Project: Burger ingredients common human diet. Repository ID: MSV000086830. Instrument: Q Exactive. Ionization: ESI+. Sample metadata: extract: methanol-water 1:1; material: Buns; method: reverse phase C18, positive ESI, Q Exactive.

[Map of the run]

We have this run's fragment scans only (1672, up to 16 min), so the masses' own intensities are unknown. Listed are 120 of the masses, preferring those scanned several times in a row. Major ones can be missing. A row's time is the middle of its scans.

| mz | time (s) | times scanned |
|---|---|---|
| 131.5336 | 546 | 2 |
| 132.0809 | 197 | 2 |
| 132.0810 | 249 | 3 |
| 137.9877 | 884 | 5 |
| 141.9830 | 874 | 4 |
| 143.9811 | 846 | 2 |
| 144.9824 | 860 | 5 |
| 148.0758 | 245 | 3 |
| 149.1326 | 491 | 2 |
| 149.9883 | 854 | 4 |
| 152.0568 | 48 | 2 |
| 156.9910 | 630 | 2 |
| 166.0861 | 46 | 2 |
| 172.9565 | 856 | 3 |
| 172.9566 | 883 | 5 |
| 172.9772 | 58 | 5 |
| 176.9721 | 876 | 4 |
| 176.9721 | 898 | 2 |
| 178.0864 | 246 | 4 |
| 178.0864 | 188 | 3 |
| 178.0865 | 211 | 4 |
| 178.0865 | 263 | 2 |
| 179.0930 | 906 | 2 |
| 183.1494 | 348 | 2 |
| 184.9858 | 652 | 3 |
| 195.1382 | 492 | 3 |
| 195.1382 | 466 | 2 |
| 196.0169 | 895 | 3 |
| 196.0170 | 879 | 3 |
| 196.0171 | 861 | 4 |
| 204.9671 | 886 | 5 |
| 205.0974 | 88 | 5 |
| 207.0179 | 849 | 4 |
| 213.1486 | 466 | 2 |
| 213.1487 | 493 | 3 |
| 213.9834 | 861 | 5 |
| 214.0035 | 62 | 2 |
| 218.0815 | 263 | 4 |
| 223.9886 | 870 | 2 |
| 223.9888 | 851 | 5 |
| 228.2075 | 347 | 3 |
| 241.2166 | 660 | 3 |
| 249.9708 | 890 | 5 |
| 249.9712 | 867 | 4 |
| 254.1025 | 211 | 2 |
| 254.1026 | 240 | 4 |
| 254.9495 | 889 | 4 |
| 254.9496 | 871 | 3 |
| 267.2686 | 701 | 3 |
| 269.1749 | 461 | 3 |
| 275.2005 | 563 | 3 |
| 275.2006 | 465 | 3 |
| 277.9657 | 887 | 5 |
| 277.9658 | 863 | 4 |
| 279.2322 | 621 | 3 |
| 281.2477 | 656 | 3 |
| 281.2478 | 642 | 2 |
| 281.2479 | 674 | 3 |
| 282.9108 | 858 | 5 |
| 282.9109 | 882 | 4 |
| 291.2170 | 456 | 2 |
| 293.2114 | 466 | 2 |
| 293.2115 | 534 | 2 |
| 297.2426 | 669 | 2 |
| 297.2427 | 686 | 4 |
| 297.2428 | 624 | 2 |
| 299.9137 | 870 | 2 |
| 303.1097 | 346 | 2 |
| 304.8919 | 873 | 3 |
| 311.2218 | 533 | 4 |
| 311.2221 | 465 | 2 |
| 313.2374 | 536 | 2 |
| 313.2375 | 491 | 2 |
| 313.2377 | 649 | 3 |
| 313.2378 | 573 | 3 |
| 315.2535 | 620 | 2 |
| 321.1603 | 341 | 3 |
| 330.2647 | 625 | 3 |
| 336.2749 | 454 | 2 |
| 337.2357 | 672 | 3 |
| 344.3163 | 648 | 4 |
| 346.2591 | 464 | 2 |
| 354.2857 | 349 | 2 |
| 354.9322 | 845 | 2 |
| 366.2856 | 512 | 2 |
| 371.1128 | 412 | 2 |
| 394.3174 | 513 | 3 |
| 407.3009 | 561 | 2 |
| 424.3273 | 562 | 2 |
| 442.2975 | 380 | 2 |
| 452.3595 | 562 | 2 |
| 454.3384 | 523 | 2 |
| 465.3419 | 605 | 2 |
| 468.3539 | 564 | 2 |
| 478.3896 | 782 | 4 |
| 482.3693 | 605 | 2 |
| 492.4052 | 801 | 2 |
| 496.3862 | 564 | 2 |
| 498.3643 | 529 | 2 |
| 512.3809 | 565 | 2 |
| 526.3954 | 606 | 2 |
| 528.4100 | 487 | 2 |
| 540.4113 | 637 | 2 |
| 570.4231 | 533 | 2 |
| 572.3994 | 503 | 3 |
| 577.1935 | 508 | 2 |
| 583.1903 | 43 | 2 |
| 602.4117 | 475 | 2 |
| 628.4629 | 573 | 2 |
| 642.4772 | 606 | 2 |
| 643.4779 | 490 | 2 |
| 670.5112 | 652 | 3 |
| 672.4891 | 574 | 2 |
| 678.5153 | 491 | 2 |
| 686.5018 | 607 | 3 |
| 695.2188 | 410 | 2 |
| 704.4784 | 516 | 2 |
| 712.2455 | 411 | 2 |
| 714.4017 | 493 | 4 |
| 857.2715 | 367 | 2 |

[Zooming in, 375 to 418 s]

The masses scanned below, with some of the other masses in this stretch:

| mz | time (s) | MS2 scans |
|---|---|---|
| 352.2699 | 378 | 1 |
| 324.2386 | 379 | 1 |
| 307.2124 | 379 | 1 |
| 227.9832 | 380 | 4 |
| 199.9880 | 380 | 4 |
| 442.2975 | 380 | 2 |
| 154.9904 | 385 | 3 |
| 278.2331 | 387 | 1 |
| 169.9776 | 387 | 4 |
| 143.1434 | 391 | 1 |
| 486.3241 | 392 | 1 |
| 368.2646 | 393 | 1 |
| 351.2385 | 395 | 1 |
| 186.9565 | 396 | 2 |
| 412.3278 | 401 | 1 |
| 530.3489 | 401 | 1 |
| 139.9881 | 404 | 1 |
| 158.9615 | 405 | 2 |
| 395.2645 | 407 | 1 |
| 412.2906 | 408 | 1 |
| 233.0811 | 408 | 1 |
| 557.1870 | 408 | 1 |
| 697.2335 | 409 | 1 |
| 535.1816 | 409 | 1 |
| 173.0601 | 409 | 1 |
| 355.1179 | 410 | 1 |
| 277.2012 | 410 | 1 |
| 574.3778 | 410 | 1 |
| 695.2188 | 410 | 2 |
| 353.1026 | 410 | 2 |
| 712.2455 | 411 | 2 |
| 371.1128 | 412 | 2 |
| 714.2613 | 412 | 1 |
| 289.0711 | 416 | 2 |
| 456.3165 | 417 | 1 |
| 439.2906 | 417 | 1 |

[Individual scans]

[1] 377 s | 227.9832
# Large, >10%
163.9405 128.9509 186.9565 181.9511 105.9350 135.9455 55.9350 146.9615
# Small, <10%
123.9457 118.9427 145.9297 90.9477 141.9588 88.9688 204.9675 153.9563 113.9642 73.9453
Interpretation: Reads as inorganic or metal-containing ion. Estimated probability 0.80.

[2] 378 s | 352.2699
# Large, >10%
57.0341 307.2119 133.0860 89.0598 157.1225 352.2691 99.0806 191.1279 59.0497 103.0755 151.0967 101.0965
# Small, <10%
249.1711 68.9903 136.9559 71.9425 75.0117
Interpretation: Best ion formula, uncertain: C17H38NO6+. Estimated probability 0.86.
Peak formulas, by exact mass:
- 57.0341 = C3H5O+
- 59.0497 = C3H7O+
- 89.0598 = C4H9O2+
- 99.0806 = C6H11O+
- 101.0965 = C6H13O+
- 103.0755 = C5H11O2+
- 133.0860 = C6H13O3+
- 151.0967 = C6H15O4+
- 157.1225 = C9H17O2+
- 191.1279 = C9H19O4+
- 307.2119 = C15H31O6+ (C2H7N lost)
- 352.2691 = C17H38NO6+ precursor

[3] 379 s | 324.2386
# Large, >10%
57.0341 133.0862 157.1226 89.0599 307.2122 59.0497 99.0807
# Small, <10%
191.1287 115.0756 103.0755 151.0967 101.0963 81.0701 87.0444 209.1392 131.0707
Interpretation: Ion C15H34NO6+, likely [M+NH4]+ of C15H30O6; structure open. Estimated probability 0.99. Class: Organooxygen compounds.
Peak formulas, by exact mass:
- 57.0341 = C3H5O+
- 59.0497 = C3H7O+
- 81.0701 = C6H9+
- 89.0599 = C4H9O2+
- 99.0807 = C6H11O+
- 101.0963 = C6H13O+
- 103.0755 = C5H11O2+
- 115.0756 = C6H11O2+
- 133.0862 = C6H13O3+
- 151.0967 = C6H15O4+
- 157.1226 = C9H17O2+
- 191.1287 = C9H19O4+
- 307.2122 = C15H31O6+ (NH3 lost)
Possible structures for C15H30O6 [M+NH4]+ (probability):
- C=CCOCC(C)OCC(C)OCCOCCOCCO (in silico), p=0.14
- none of these, p=0.86

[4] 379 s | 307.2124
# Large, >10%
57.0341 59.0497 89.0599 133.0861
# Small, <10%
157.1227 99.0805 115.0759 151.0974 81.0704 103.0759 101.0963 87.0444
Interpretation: Elutes with scan 3, and together they fit one molecule, C15H30O6, as [M+NH4]+ there and [M+H]+ here. The ion is then C15H31O6+.
Peak formulas, by exact mass:
- 57.0341 = C3H5O+
- 59.0497 = C3H7O+
- 89.0599 = C4H9O2+
- 99.0805 = C6H11O+
- 115.0759 = C6H11O2+
- 133.0861 = C6H13O3+
- 151.0974 = C6H15O4+
- 157.1227 = C9H17O2+

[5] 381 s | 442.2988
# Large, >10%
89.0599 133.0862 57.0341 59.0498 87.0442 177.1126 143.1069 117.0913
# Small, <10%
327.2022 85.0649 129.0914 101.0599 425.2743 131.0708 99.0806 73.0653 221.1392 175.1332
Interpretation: By mass alone: 143.1069 C8H15O2+, 133.0862 C6H13O3+, 131.0708 C6H11O3+, 129.0914 C7H13O2+, 117.0913 C6H13O2+, 101.0599 C5H9O2+, 89.0599 C4H9O2+, 87.0442 C4H7O2+, 85.0649 C5H9O+, 59.0498 C3H7O+.

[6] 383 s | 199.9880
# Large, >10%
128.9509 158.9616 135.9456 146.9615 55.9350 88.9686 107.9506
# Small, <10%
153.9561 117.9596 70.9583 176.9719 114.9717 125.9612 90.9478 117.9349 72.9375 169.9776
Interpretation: Reads as inorganic or metal-containing ion. Estimated probability 0.80.

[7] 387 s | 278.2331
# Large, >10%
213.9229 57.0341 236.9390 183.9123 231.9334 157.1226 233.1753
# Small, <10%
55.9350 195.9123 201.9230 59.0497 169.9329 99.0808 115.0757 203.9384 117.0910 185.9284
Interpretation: Neutral losses: C2H7N to 233.1753. By mass alone: 59.0497 C3H7O+, 57.0341 C3H5O+.

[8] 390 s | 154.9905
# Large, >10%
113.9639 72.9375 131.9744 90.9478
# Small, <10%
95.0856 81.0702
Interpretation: Reads as inorganic or metal-containing ion. Estimated probability 0.80.

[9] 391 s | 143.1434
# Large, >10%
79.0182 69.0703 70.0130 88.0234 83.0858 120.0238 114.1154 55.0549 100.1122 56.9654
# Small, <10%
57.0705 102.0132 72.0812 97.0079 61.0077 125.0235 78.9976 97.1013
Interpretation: Ion C9H19O+, likely [M+H]+ of C9H18O; structure open. Some main peaks are unassigned, so the spectrum may be mixed.

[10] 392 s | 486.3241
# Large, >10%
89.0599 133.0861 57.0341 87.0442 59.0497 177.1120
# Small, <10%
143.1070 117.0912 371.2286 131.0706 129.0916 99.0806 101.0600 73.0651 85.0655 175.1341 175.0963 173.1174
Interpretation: By mass alone: 143.1070 C8H15O2+, 133.0861 C6H13O3+, 131.0706 C6H11O3+, 129.0916 C7H13O2+, 117.0912 C6H13O2+, 89.0599 C4H9O2+, 87.0442 C4H7O2+, 59.0497 C3H7O+, 57.0341 C3H5O+.

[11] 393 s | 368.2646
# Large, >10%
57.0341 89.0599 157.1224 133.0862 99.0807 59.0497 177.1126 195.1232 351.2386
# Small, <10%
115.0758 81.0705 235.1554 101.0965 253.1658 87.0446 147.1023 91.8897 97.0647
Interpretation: Ion C17H38NO7+, likely [M+NH4]+ of C17H34O7; structure open. Estimated probability 0.96.
Peak formulas, by exact mass:
- 57.0341 = C3H5O+
- 59.0497 = C3H7O+
- 81.0705 = C6H9+
- 89.0599 = C4H9O2+
- 99.0807 = C6H11O+
- 101.0965 = C6H13O+
- 115.0758 = C6H11O2+
- 133.0862 = C6H13O3+
- 157.1224 = C9H17O2+
- 177.1126 = C8H17O4+
- 195.1232 = C8H19O5+
- 253.1658 = C11H25O6+
- 351.2386 = C17H35O7+ (NH3 lost)
Possible structures for C17H34O7 [M+NH4]+ (probability):
- C=CCOCC(C)OCC(C)OCCOCCOCCOCCO (in silico), p=0.18
- none of these, p=0.82

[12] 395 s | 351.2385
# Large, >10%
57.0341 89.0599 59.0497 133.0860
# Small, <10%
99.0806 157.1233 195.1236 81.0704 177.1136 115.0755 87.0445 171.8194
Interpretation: Appears at about the same time as scan 11, and the two masses fit one molecule, C17H34O7, as [M+NH4]+ there and [M+H]+ here. The ion is then C17H35O7+.
Peak formulas, by exact mass:
- 57.0341 = C3H5O+
- 59.0497 = C3H7O+
- 81.0704 = C6H9+
- 89.0599 = C4H9O2+
- 99.0806 = C6H11O+
- 133.0860 = C6H13O3+
- 157.1233 = C9H17O2+
- 195.1236 = C8H19O5+

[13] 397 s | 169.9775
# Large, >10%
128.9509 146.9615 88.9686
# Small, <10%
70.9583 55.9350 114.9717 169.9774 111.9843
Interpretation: Reads as inorganic or metal-containing ion. Estimated probability 0.80.

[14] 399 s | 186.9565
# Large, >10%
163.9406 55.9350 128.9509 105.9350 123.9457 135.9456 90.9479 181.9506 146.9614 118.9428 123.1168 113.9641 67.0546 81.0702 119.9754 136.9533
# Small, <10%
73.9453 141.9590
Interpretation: Reads as inorganic or metal-containing ion. Estimated probability 0.80.

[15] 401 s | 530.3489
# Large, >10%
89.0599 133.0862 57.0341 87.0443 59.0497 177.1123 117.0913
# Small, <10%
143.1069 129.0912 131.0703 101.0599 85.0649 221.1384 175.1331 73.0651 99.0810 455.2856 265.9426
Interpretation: By mass alone: 143.1069 C8H15O2+, 133.0862 C6H13O3+, 131.0703 C6H11O3+, 129.0912 C7H13O2+, 117.0913 C6H13O2+, 101.0599 C5H9O2+, 89.0599 C4H9O2+, 87.0443 C4H7O2+, 59.0497 C3H7O+, 57.0341 C3H5O+.

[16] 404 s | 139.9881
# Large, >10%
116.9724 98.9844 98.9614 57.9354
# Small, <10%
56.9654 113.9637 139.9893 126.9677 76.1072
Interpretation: Reads as inorganic or metal-containing ion. Estimated probability 0.80.

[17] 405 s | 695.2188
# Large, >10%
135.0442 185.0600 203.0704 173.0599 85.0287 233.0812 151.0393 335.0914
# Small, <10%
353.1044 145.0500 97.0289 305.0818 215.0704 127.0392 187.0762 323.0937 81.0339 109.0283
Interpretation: Ion C32H39O17+, likely [M+H]+ of C32H38O17; structure open. Estimated probability 0.96. Class: Lignan glycosides.
Peak formulas, by exact mass:
- 81.0339 = C5H5O+
- 85.0287 = C4H5O2+
- 97.0289 = C5H5O2+
- 127.0392 = C6H7O3+
- 135.0442 = C8H7O2+
- 145.0500 = C6H9O4+
- 151.0393 = C8H7O3+
- 173.0599 = C11H9O2+
- 185.0600 = C12H9O2+
- 187.0762 = C12H11O2+
- 203.0704 = C12H11O3+
- 215.0704 = C13H11O3+
- 233.0812 = C13H13O4+
- 305.0818 = C19H13O4+
- 335.0914 = C20H15O5+
Possible structures for C32H38O17 [M+H]+ (probability):
- Neocuscutoside C, OCC1OC(OCC2OC(Oc3cc4c(cc3C3OCC5C(c6ccc7c(c6)OCO7)OCC35)OCO4)C(O)C(O)C2O)C(O)C(O)C1O, p=0.20
- Sesaminol glucosyl-(1->2)-glucoside, OCC1OC(OC2C(Oc3cc4c(cc3C3OCC5C(c6ccc7c(c6)OCO7)OCC35)OCO4)OC(CO)C(O)C2O)C(O)C(O)C1O, p=0.16
- OCC1OC(OC2C(CO)OC(Oc3cc4c(cc3C3OCC5C(c6ccc7c(c6)OCO7)OCC35)OCO4)C(O)C2O)C(O)C(O)C1O, p=0.07
- OCC1OC(OC2C(O)C(CO)OC(Oc3cc4c(cc3C3OCC5C(c6ccc7c(c6)OCO7)OCC35)OCO4)C2O)C(O)C(O)C1O, p=0.04
- none of these, p=0.53

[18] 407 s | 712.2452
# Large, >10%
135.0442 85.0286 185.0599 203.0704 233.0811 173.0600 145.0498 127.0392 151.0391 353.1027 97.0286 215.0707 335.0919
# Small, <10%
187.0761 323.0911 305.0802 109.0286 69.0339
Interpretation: Appears at about the same time as scan 17, and together they fit one molecule, C32H38O17, as [M+H]+ there and [M+NH4]+ here. So this ion is probably C32H42NO17+.
Peak formulas, by exact mass:
- 69.0339 = C4H5O+
- 85.0286 = C4H5O2+
- 97.0286 = C5H5O2+
- 109.0286 = C6H5O2+
- 127.0392 = C6H7O3+
- 135.0442 = C8H7O2+
- 145.0498 = C6H9O4+
- 151.0391 = C8H7O3+
- 173.0600 = C11H9O2+
- 185.0599 = C12H9O2+
- 187.0761 = C12H11O2+
- 203.0704 = C12H11O3+
- 215.0707 = C13H11O3+
- 233.0811 = C13H13O4+
- 323.0911 = C19H15O5+
- 335.0919 = C20H15O5+
- 353.1027 = C20H17O6+
Possible structures for C32H38O17 [M+NH4]+ (probability):
- Sesaminol glucosyl-(1->2)-glucoside, OCC1OC(OC2C(Oc3cc4c(cc3C3OCC5C(c6ccc7c(c6)OCO7)OCC35)OCO4)OC(CO)C(O)C2O)C(O)C(O)C1O, p=0.15
- OCC1OC(OC2C(CO)OC(Oc3cc4c(cc3C3OCC5C(c6ccc7c(c6)OCO7)OCC35)OCO4)C(O)C2O)C(O)C(O)C1O, p=0.14
- OCC1OC(OC2C(O)C(CO)OC(Oc3cc4c(cc3C3OCC5C(c6ccc7c(c6)OCO7)OCC35)OCO4)C2O)C(O)C(O)C1O, p=0.11
- Neocuscutoside C, OCC1OC(OCC2OC(Oc3cc4c(cc3C3OCC5C(c6ccc7c(c6)OCO7)OCC35)OCO4)C(O)C(O)C2O)C(O)C(O)C1O, p=0.05
- none of these, p=0.55

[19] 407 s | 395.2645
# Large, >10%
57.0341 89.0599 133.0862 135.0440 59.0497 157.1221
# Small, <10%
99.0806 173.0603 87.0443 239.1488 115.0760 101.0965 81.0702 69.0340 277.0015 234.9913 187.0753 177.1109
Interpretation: Ion C19H39O8+, likely [M+H]+ of C19H38O8; structure open. Estimated probability 0.89.
Peak formulas, by exact mass:
- 57.0341 = C3H5O+
- 59.0497 = C3H7O+
- 69.0340 = C4H5O+
- 81.0702 = C6H9+
- 87.0443 = C4H7O2+
- 89.0599 = C4H9O2+
- 99.0806 = C6H11O+
- 101.0965 = C6H13O+
- 115.0760 = C6H11O2+
- 133.0862 = C6H13O3+
- 135.0440 = C8H7O2+
- 157.1221 = C9H17O2+
- 173.0603 = C11H9O2+
- 239.1488 = C10H23O6+

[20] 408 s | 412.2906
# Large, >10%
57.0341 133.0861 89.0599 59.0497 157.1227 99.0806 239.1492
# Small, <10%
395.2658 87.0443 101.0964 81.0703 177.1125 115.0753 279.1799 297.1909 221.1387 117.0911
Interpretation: Comes out with scan 19, and together they fit one molecule, C19H38O8, as [M+H]+ there and [M+NH4]+ here. So this ion is probably C19H42NO8+.
Peak formulas, by exact mass:
- 57.0341 = C3H5O+
- 59.0497 = C3H7O+
- 81.0703 = C6H9+
- 87.0443 = C4H7O2+
- 89.0599 = C4H9O2+
- 99.0806 = C6H11O+
- 101.0964 = C6H13O+
- 115.0753 = C6H11O2+
- 133.0861 = C6H13O3+
- 157.1227 = C9H17O2+
- 177.1125 = C8H17O4+
- 239.1492 = C10H23O6+
- 279.1799 = C13H27O6+
- 297.1909 = C13H29O7+
- 395.2658 = C19H39O8+ (NH3 lost)

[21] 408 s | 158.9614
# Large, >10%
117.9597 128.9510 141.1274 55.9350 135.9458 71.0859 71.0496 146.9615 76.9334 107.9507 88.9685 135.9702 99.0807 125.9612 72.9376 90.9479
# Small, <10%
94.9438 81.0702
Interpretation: Reads as salt cluster ion. Estimated probability 0.80.

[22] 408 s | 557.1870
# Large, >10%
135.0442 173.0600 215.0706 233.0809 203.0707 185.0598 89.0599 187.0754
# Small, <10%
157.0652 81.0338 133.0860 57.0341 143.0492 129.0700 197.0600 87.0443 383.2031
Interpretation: Best ion formula, uncertain: C25H33O14+. Estimated probability 0.84.
Peak formulas, by exact mass:
- 81.0338 = C5H5O+
- 89.0599 = C4H9O2+
- 133.0860 = C6H13O3+
- 135.0442 = C8H7O2+
- 157.0652 = C11H9O+
- 173.0600 = C11H9O2+
- 185.0598 = C12H9O2+
- 187.0754 = C12H11O2+
- 203.0707 = C12H11O3+
- 215.0706 = C13H11O3+
- 233.0809 = C13H13O4+

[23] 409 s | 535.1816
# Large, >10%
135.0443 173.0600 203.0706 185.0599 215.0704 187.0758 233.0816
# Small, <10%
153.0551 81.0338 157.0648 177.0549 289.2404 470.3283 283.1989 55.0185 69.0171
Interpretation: Ion formula C26H31O12+; adduct and structure open. Estimated probability 1.00.
Peak formulas, by exact mass:
- 81.0338 = C5H5O+
- 135.0443 = C8H7O2+
- 153.0551 = C8H9O3+
- 157.0648 = C11H9O+
- 173.0600 = C11H9O2+
- 177.0549 = C10H9O3+
- 185.0599 = C12H9O2+
- 187.0758 = C12H11O2+
- 203.0706 = C12H11O3+
- 215.0704 = C13H11O3+
- 233.0816 = C13H13O4+

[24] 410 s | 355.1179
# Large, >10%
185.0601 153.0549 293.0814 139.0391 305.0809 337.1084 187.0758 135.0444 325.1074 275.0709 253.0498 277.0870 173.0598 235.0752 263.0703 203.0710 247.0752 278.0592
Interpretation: Ion formula C20H19O6+; adduct and structure open. Estimated probability 0.99.
Peak formulas, by exact mass:
- 135.0444 = C8H7O2+
- 139.0391 = C7H7O3+
- 153.0549 = C8H9O3+
- 173.0598 = C11H9O2+
- 185.0601 = C12H9O2+
- 187.0758 = C12H11O2+
- 203.0710 = C12H11O3+
- 235.0752 = C16H11O2+
- 247.0752 = C17H11O2+
- 253.0498 = C15H9O4+
- 263.0703 = C17H11O3+ (C3H8O3 lost)
- 275.0709 = C18H11O3+
- 277.0870 = C18H13O3+ (C2H6O3 lost)
- 293.0814 = C18H13O4+ (C2H6O2 lost)
- 305.0809 = C19H13O4+
- 325.1074 = C19H17O5+ (CH2O lost)
- 337.1084 = C20H17O5+ (H2O lost)

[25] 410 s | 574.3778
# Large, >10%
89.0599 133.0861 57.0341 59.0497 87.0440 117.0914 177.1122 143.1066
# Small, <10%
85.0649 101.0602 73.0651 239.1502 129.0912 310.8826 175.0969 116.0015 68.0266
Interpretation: Ion C26H56NO12+, likely [M+NH4]+ of C26H52O12; structure open. Estimated probability 0.96.
Peak formulas, by exact mass:
- 57.0341 = C3H5O+
- 59.0497 = C3H7O+
- 73.0651 = C4H9O+
- 85.0649 = C5H9O+
- 87.0440 = C4H7O2+
- 89.0599 = C4H9O2+
- 101.0602 = C5H9O2+
- 117.0914 = C6H13O2+
- 129.0912 = C7H13O2+
- 133.0861 = C6H13O3+
- 143.1066 = C8H15O2+
- 175.0969 = C8H15O4+
- 177.1122 = C8H17O4+
- 239.1502 = C10H23O6+

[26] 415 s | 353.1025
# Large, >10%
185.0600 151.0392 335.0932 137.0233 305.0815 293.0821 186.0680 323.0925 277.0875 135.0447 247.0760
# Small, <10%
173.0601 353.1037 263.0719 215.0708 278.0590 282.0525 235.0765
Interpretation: Ion formula C20H17O6+; adduct and structure open. Estimated probability 1.00.
Peak formulas, by exact mass:
- 135.0447 = C8H7O2+
- 137.0233 = C7H5O3+
- 151.0392 = C8H7O3+
- 173.0601 = C11H9O2+
- 185.0600 = C12H9O2+
- 186.0680 = C12H10O2+•
- 215.0708 = C13H11O3+
- 235.0765 = C16H11O2+
- 247.0760 = C17H11O2+
- 293.0821 = C18H13O4+ (C2H4O2 lost)
- 305.0815 = C19H13O4+ (CH4O2 lost)
- 323.0925 = C19H15O5+ (CH2O lost)
- 353.1037 = C20H17O6+ precursor

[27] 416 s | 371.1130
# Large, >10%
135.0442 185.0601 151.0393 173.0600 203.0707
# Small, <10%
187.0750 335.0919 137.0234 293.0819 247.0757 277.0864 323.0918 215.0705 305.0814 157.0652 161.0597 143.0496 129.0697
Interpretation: [M+H]+ of C20H18O7; a weak lead is Oc1c(C2OCC3C(c4ccc5c(c4)OCO5)OCC23)ccc2c1OCO2 or something close to it. Estimated probability 0.51. Class: Furanoid lignans.
Peak formulas, by exact mass:
- 129.0697 = C10H9+
- 135.0442 = C8H7O2+
- 137.0234 = C7H5O3+
- 143.0496 = C10H7O+
- 151.0393 = C8H7O3+
- 157.0652 = C11H9O+
- 161.0597 = C10H9O2+
- 173.0600 = C11H9O2+
- 185.0601 = C12H9O2+
- 187.0750 = C12H11O2+
- 203.0707 = C12H11O3+
- 215.0705 = C13H11O3+
- 247.0757 = C17H11O2+
- 277.0864 = C18H13O3+ (C2H6O4 lost)
- 293.0819 = C18H13O4+ (C2H6O3 lost)
- 305.0814 = C19H13O4+
- 323.0918 = C19H15O5+ (CH4O2 lost)
- 335.0919 = C20H15O5+ (2 H2O lost)

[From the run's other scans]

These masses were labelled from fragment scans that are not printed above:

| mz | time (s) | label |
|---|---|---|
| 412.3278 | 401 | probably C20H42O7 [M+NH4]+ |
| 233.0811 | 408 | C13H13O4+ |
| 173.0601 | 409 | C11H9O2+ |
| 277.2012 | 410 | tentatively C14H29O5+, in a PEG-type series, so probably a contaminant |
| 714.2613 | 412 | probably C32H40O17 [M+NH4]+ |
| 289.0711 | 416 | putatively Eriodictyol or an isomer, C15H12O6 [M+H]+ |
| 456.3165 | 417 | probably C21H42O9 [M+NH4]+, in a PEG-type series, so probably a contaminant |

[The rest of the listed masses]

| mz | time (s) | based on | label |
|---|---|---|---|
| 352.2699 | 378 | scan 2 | tentatively C17H38NO6+ |
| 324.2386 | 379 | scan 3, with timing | probably [M+NH4]+ of the molecule that gives 307.2124 (C15H30O6), in a PEG-type series, so probably a contaminant |
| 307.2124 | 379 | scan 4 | probably C15H30O6 [M+H]+, in a PEG-type series, so probably a contaminant |
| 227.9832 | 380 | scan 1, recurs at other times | probably an inorganic or metal-containing ion (perhaps background, or a peak's tail) |
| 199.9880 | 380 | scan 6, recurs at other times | probably an inorganic or metal-containing ion (perhaps background, or a peak's tail) |
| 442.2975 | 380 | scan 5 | unknown |
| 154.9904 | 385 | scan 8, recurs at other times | probably an inorganic or metal-containing ion (perhaps background, or a peak's tail) |
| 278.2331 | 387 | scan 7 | unknown |
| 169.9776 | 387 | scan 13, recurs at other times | probably an inorganic or metal-containing ion (perhaps background, or a peak's tail) |
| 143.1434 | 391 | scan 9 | probably C9H18O [M+H]+ (the spectrum may be mixed) |
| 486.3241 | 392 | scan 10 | unknown |
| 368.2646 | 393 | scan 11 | probably C17H34O7 [M+NH4]+, in a PEG-type series, so probably a contaminant |
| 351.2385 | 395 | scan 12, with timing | probably [M+H]+ of the molecule that gives 368.2646 (C17H34O7), in a PEG-type series, so probably a contaminant |
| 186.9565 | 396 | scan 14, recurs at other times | probably an inorganic or metal-containing ion (perhaps background, or a peak's tail) |
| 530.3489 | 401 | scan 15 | unknown |
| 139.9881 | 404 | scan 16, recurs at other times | probably an inorganic or metal-containing ion (perhaps background, or a peak's tail) |
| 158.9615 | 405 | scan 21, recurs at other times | probably a salt cluster ion (perhaps background, or a peak's tail) |
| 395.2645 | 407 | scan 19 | probably C19H38O8 [M+H]+, in a PEG-type series, so probably a contaminant |
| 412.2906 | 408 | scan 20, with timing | probably [M+NH4]+ of the molecule that gives 395.2645 (C19H38O8), in a PEG-type series, so probably a contaminant |
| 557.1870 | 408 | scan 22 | tentatively C25H33O14+ |
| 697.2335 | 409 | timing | probably [M+H]+ of the molecule that gives 714.2613 (C32H40O17) |
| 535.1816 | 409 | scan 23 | C26H31O12+ |
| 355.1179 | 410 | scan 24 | C20H19O6+ |
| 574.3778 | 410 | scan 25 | probably C26H52O12 [M+NH4]+ |
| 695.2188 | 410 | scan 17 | probably C32H38O17 [M+H]+ |
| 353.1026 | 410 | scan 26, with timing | probably [M+H-H2O]+ of the molecule that gives 371.1128 (C20H18O7) |
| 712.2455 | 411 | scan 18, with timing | probably [M+NH4]+ of the molecule that gives 695.2188 (C32H38O17) |
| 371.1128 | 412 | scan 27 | tentatively Oc1c(C2OCC3C(c4ccc5c(c4)OCO5)OCC23)ccc2c1OCO2 or an isomer, C20H18O7 [M+H]+ |
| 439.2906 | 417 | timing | probably [M+H]+ of the molecule that gives 456.3165 (C21H42O9), in a PEG-type series, so probably a contaminant |

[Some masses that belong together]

- At 379 s, 2 masses probably come from one molecule, C15H30O6, in a PEG-type series, so probably a contaminant: 307.2124 [M+H]+ and 324.2386 [M+NH4]+.
- At 393 s, 2 masses probably come from one molecule, C17H34O7, in a PEG-type series, so probably a contaminant: 368.2646 [M+NH4]+ and 351.2385 [M+H]+.
- At 407 s, 2 masses probably come from one molecule, C19H38O8, in a PEG-type series, so probably a contaminant: 395.2645 [M+H]+ and 412.2906 [M+NH4]+.
- At 410 s, 2 masses probably come from one molecule, C32H38O17: 695.2188 [M+H]+ and 712.2455 [M+NH4]+.
- At 412 s, 2 masses probably come from one molecule, tentatively Oc1c(C2OCC3C(c4ccc5c(c4)OCO5)OCC23)ccc2c1OCO2 or an isomer (C20H18O7): 371.1128 [M+H]+ and 353.1026 [M+H-H2O]+.
- At 412 s, 2 masses probably come from one molecule, C32H40O17: 714.2613 [M+NH4]+ and 697.2335 [M+H]+.
- At 417 s, 2 masses probably come from one molecule, C21H42O9, in a PEG-type series, so probably a contaminant: 456.3165 [M+NH4]+ and 439.2906 [M+H]+.